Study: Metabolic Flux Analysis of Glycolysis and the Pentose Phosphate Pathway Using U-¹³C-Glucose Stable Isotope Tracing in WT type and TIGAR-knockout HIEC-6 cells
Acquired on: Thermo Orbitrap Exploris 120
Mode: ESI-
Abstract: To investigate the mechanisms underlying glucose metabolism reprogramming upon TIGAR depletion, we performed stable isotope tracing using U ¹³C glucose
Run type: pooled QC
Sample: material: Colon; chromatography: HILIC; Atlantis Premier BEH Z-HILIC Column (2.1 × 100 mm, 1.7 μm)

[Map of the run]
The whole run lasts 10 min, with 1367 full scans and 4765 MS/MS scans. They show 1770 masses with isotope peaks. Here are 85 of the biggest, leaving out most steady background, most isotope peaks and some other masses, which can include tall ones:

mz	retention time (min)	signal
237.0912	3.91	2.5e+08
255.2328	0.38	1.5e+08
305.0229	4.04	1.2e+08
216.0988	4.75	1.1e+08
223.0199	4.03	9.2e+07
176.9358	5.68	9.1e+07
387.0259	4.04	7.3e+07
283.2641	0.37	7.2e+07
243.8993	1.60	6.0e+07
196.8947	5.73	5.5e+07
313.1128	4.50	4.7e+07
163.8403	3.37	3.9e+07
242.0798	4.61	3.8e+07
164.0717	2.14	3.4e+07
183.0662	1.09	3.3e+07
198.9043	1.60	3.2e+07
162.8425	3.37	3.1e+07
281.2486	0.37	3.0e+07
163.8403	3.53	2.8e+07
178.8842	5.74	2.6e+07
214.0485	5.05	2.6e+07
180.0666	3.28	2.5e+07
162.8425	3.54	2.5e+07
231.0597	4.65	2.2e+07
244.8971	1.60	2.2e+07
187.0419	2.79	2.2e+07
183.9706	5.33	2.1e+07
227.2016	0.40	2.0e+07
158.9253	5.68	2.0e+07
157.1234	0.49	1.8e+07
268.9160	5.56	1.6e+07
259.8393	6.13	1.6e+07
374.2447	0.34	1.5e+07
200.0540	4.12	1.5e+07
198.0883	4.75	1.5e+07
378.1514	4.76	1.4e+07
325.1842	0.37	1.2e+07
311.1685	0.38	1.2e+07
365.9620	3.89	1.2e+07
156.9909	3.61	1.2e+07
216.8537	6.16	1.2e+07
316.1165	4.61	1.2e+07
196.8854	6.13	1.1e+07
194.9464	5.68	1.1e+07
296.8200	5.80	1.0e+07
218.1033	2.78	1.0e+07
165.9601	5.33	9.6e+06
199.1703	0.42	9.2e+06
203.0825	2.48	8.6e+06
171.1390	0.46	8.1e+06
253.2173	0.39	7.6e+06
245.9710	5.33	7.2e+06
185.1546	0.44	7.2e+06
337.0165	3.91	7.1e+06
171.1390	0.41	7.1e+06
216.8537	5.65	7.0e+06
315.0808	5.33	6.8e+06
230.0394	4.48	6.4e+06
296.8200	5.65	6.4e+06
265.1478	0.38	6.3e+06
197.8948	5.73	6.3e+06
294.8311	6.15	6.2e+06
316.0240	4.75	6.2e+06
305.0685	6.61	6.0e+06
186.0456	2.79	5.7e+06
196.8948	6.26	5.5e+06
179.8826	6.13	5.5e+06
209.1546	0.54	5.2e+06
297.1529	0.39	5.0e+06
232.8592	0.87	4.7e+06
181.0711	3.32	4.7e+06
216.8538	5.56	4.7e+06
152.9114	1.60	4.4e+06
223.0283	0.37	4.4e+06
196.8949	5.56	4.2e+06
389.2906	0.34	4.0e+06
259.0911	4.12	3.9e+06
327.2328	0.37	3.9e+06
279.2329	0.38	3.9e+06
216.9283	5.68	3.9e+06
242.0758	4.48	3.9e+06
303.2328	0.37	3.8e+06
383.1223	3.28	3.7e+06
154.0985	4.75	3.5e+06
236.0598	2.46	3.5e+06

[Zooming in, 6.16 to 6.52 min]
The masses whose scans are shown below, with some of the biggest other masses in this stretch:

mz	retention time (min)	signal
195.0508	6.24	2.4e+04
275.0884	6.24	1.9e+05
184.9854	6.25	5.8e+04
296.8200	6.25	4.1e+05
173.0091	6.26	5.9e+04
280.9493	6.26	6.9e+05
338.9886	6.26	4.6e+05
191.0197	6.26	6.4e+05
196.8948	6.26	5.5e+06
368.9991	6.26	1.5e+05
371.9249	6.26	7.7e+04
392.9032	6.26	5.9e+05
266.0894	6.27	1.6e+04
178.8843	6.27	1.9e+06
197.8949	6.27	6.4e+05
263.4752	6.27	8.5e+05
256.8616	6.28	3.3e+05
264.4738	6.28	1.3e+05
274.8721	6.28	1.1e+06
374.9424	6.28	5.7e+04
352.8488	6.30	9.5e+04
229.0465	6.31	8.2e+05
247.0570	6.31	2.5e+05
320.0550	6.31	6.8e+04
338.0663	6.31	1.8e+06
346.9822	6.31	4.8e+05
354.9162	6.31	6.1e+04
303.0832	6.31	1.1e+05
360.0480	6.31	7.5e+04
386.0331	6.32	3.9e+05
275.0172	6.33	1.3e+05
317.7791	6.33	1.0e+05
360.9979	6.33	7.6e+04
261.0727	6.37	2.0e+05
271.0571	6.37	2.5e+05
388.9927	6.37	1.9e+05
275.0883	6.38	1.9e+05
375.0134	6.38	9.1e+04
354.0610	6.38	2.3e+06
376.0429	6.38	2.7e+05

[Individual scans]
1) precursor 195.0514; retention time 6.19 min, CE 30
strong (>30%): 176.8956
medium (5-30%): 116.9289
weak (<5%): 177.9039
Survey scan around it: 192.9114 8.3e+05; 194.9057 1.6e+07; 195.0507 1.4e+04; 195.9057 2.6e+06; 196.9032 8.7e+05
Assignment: Best ion formula, uncertain: C6H11O7-. The spectrum may be mixed.

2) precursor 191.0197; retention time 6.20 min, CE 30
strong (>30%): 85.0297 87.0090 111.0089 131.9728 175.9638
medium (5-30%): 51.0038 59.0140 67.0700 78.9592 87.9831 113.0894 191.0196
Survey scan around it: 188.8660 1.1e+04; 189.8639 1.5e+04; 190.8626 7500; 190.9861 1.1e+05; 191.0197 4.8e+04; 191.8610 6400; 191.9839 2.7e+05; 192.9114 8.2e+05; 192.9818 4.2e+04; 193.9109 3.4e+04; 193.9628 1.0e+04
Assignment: [M-H]- of C6H8O7; best candidate, uncertain: Citric acid, O=C(O)CC(O)(CC(=O)O)C(=O)O. Class: Carboxylic acids and derivatives. The spectrum may be mixed.
Annotated peaks: 59.0140 C2H3O2- | 85.0297 C4H5O2- | 87.0090 C3H3O3- | 111.0089 C5H3O3- (loss of CH4O4) | 191.0196 C6H7O7- precursor
Chance of each structure for C6H8O7 [M-H]-: Citric acid, O=C(O)CC(O)(CC(=O)O)C(=O)O (0.67) | 2-(1-hydroperoxyethenyl)-2-hydroxybutanedioic acid, C=C(OO)C(O)(CC(=O)O)C(=O)O (0.07) | 2-[(3R)-3,5,5-trihydroxy-2-oxooxolan-3-yl]acetic acid, O=C(O)CC1(O)CC(O)(O)OC1=O (0.05) | 2-(dioxiran-3-ylmethyl)-2-hydroxybutanedioic acid, O=C(O)CC(O)(CC1OO1)C(=O)O (0.04) | none of these (0.17)

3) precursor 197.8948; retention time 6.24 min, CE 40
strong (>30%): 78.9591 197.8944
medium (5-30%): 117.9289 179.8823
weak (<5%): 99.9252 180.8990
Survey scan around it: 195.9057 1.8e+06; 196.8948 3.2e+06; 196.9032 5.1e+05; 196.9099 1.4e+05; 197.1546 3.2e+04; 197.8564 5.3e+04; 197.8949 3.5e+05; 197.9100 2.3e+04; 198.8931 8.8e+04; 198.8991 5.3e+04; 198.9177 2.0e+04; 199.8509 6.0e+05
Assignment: Likely inorganic or metal-containing ion.

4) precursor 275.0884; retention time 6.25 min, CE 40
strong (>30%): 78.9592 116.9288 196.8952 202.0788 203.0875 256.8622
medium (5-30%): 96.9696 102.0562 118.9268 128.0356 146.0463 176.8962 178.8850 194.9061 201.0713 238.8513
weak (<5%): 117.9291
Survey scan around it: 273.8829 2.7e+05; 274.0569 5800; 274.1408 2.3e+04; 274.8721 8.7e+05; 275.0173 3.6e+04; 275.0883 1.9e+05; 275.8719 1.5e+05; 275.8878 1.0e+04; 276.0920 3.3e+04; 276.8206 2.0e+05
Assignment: No confident formula. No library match. The spectrum may be mixed.

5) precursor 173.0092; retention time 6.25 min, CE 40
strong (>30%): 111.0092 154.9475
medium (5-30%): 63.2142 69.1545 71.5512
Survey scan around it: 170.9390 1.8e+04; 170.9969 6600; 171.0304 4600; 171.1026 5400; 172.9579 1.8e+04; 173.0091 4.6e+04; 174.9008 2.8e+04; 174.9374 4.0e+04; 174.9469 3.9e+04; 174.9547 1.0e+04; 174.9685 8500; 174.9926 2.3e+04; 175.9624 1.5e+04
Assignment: Likely formula C6H6O6 ([M-H]-, ion C6H5O6-). Much of the strong signal is not assigned to this ion.

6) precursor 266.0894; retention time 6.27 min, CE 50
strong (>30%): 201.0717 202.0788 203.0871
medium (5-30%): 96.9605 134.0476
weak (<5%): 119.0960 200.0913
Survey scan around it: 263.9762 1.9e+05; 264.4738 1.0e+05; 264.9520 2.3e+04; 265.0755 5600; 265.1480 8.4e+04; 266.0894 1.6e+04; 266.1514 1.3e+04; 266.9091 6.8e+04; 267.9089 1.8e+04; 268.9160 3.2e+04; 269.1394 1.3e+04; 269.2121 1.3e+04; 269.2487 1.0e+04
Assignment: Best ion formula, uncertain: C10H12N5O4-. Much of the strong signal is not assigned to this ion.

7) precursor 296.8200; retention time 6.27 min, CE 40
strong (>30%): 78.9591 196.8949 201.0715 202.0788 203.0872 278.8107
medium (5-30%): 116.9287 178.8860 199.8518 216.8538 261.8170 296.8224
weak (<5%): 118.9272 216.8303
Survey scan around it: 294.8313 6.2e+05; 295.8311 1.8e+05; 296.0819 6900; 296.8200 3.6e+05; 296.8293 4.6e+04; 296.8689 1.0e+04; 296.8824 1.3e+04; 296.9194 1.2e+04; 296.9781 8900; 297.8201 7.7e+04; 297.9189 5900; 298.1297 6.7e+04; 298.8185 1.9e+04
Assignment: Likely inorganic or metal-containing ion.

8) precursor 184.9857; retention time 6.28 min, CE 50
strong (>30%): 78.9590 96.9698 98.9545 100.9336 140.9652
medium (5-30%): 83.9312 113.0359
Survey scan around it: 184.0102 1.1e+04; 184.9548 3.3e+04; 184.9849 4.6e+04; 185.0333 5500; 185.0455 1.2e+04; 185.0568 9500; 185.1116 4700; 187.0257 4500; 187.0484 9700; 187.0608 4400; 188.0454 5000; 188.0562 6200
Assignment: Likely formula C3H7O7P ([M-H]-, ion C3H6O7P-). Much of the strong signal is not assigned to this ion. The spectrum may be mixed.

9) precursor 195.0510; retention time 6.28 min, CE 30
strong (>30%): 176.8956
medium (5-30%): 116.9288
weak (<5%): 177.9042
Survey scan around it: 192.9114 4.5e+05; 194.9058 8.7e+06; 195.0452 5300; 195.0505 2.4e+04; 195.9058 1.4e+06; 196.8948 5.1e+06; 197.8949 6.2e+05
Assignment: Best ion formula, uncertain: C6H11O7-. The spectrum may be mixed.

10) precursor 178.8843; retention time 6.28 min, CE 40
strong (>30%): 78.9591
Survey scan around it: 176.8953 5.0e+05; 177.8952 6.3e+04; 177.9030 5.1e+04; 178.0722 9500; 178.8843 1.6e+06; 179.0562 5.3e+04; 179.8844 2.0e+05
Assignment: Likely inorganic or metal-containing ion.

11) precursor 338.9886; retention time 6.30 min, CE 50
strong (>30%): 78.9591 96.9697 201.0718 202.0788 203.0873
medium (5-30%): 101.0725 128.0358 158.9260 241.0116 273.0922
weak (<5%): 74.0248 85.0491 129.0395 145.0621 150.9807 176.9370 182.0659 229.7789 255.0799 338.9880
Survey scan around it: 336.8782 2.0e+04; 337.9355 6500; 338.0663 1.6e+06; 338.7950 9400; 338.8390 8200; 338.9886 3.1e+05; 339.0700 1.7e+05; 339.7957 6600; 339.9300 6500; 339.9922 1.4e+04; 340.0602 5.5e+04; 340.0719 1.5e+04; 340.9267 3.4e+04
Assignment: Best ion formula, uncertain: C6H13O12P2-. Much of the strong signal is not assigned to this ion.

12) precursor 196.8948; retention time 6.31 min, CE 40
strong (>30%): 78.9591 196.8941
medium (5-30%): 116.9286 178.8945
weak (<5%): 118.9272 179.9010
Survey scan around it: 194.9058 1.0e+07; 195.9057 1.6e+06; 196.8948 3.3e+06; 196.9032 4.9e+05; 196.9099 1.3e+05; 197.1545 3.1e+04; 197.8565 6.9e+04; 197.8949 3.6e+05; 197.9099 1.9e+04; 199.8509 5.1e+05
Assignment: Likely inorganic or metal-containing ion.

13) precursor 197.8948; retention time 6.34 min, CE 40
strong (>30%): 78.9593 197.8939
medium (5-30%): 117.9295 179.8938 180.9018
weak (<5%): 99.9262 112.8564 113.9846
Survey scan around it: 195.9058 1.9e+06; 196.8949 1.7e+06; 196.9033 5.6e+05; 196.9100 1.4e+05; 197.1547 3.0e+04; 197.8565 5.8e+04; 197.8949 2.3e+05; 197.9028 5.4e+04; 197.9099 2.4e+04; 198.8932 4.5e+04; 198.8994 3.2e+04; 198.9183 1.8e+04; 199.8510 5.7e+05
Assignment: Likely inorganic or metal-containing ion.

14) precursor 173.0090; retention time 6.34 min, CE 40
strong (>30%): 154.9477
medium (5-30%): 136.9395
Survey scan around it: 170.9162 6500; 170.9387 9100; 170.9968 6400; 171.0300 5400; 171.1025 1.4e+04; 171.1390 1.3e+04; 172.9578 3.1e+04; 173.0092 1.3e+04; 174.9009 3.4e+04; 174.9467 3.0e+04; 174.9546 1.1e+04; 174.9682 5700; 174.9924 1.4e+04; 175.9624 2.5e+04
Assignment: Ion formula C6H5O6-; adduct and structure open. This scan alone may not settle the call. Much of the strong signal is not assigned to this ion. The spectrum may be mixed.

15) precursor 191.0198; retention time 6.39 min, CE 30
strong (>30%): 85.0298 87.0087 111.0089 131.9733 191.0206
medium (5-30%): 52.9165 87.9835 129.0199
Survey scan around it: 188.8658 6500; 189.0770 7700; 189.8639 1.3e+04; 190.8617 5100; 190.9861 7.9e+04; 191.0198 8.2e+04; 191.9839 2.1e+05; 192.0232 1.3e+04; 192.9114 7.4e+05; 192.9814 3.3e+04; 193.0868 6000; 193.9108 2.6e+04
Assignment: Likely Citric acid, O=C(O)CC(O)(CC(=O)O)C(=O)O or a close isomer (C6H8O7, [M-H]-). Class: Carboxylic acids and derivatives. The spectrum may be mixed.
Annotated peaks: 85.0298 C4H5O2- | 87.0087 C3H3O3- | 111.0089 C5H3O3- (loss of CH4O4) | 129.0199 C5H5O4- (loss of CH2O3) | 191.0206 C6H7O7- precursor
Chance of each structure for C6H8O7 [M-H]-: Citric acid, O=C(O)CC(O)(CC(=O)O)C(=O)O (0.43) | none of these (0.57)

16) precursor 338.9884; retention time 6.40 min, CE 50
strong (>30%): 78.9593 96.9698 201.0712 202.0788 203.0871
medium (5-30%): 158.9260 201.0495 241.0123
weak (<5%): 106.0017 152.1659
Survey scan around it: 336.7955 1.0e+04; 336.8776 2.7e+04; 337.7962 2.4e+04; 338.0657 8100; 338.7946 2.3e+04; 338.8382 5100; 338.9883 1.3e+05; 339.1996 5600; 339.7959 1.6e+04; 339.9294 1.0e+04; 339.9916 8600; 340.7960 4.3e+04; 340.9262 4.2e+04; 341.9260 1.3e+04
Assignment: Best ion formula, uncertain: C6H13O12P2-. Much of the strong signal is not assigned to this ion.

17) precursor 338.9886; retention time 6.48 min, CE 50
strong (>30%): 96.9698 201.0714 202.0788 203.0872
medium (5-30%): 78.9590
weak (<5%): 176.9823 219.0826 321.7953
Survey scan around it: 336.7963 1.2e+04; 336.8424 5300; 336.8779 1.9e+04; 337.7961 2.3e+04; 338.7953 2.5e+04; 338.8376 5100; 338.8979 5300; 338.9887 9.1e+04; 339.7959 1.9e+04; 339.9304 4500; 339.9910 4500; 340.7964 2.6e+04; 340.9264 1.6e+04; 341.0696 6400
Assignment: Best ion formula, uncertain: C6H13O12P2-. Much of the strong signal is not assigned to this ion.

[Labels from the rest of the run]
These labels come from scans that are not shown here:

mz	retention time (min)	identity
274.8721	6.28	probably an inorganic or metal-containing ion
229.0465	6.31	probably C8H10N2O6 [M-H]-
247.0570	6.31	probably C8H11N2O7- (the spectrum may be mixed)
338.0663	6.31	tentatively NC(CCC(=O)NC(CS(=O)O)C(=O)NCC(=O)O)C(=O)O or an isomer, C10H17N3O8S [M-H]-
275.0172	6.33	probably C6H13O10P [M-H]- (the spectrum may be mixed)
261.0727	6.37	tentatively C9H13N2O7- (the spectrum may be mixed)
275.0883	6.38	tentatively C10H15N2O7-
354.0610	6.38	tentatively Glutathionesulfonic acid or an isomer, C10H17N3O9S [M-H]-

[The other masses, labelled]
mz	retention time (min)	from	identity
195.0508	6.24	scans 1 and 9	tentatively C6H11O7- (the spectrum may be mixed)
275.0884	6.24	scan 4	unlabelled
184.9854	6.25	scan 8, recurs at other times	probably C3H7O7P [M-H]- (the spectrum may be mixed) (perhaps background, or a peak's tail)
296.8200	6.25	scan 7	probably an inorganic or metal-containing ion
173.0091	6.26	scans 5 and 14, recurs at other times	probably C6H6O6 [M-H]- (the spectrum may be mixed) (perhaps background, or a peak's tail)
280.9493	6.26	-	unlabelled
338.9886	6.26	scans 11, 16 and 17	tentatively C6H13O12P2- (the spectrum may be mixed)
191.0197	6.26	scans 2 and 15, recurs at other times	likely Citric acid or an isomer, C6H8O7 [M-H]- (the spectrum may be mixed) (perhaps background, or a peak's tail)
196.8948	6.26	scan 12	probably an inorganic or metal-containing ion
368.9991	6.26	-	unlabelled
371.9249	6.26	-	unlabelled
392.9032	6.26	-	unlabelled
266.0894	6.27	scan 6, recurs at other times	tentatively C10H12N5O4- (the spectrum may be mixed) (perhaps background, or a peak's tail)
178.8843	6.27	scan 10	probably an inorganic or metal-containing ion
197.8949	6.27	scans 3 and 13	probably an inorganic or metal-containing ion
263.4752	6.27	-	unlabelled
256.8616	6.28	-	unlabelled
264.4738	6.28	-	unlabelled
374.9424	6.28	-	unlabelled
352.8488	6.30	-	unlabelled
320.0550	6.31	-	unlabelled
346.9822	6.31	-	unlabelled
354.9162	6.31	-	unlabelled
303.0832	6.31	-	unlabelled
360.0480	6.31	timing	probably [M+Na-2H]- of the molecule that gives 338.0663 (tentatively NC(CCC(=O)NC(CS(=O)O)C(=O)NCC(=O)O)C(=O)O or an isomer)
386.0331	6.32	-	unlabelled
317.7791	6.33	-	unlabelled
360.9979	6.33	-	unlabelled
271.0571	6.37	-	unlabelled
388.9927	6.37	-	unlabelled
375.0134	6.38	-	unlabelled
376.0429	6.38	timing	probably [M+Na-2H]- of the molecule that gives 354.0610 (tentatively Glutathionesulfonic acid or an isomer)

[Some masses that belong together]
- At 6.31 min, 2 masses probably come from one molecule, tentatively NC(CCC(=O)NC(CS(=O)O)C(=O)NCC(=O)O)C(=O)O or an isomer (C10H17N3O8S): 338.0663 [M-H]- and 360.0480 [M+Na-2H]-.
- At 6.38 min, 2 masses probably come from one molecule, tentatively Glutathionesulfonic acid or an isomer (C10H17N3O9S): 354.0610 [M-H]- and 376.0429 [M+Na-2H]-.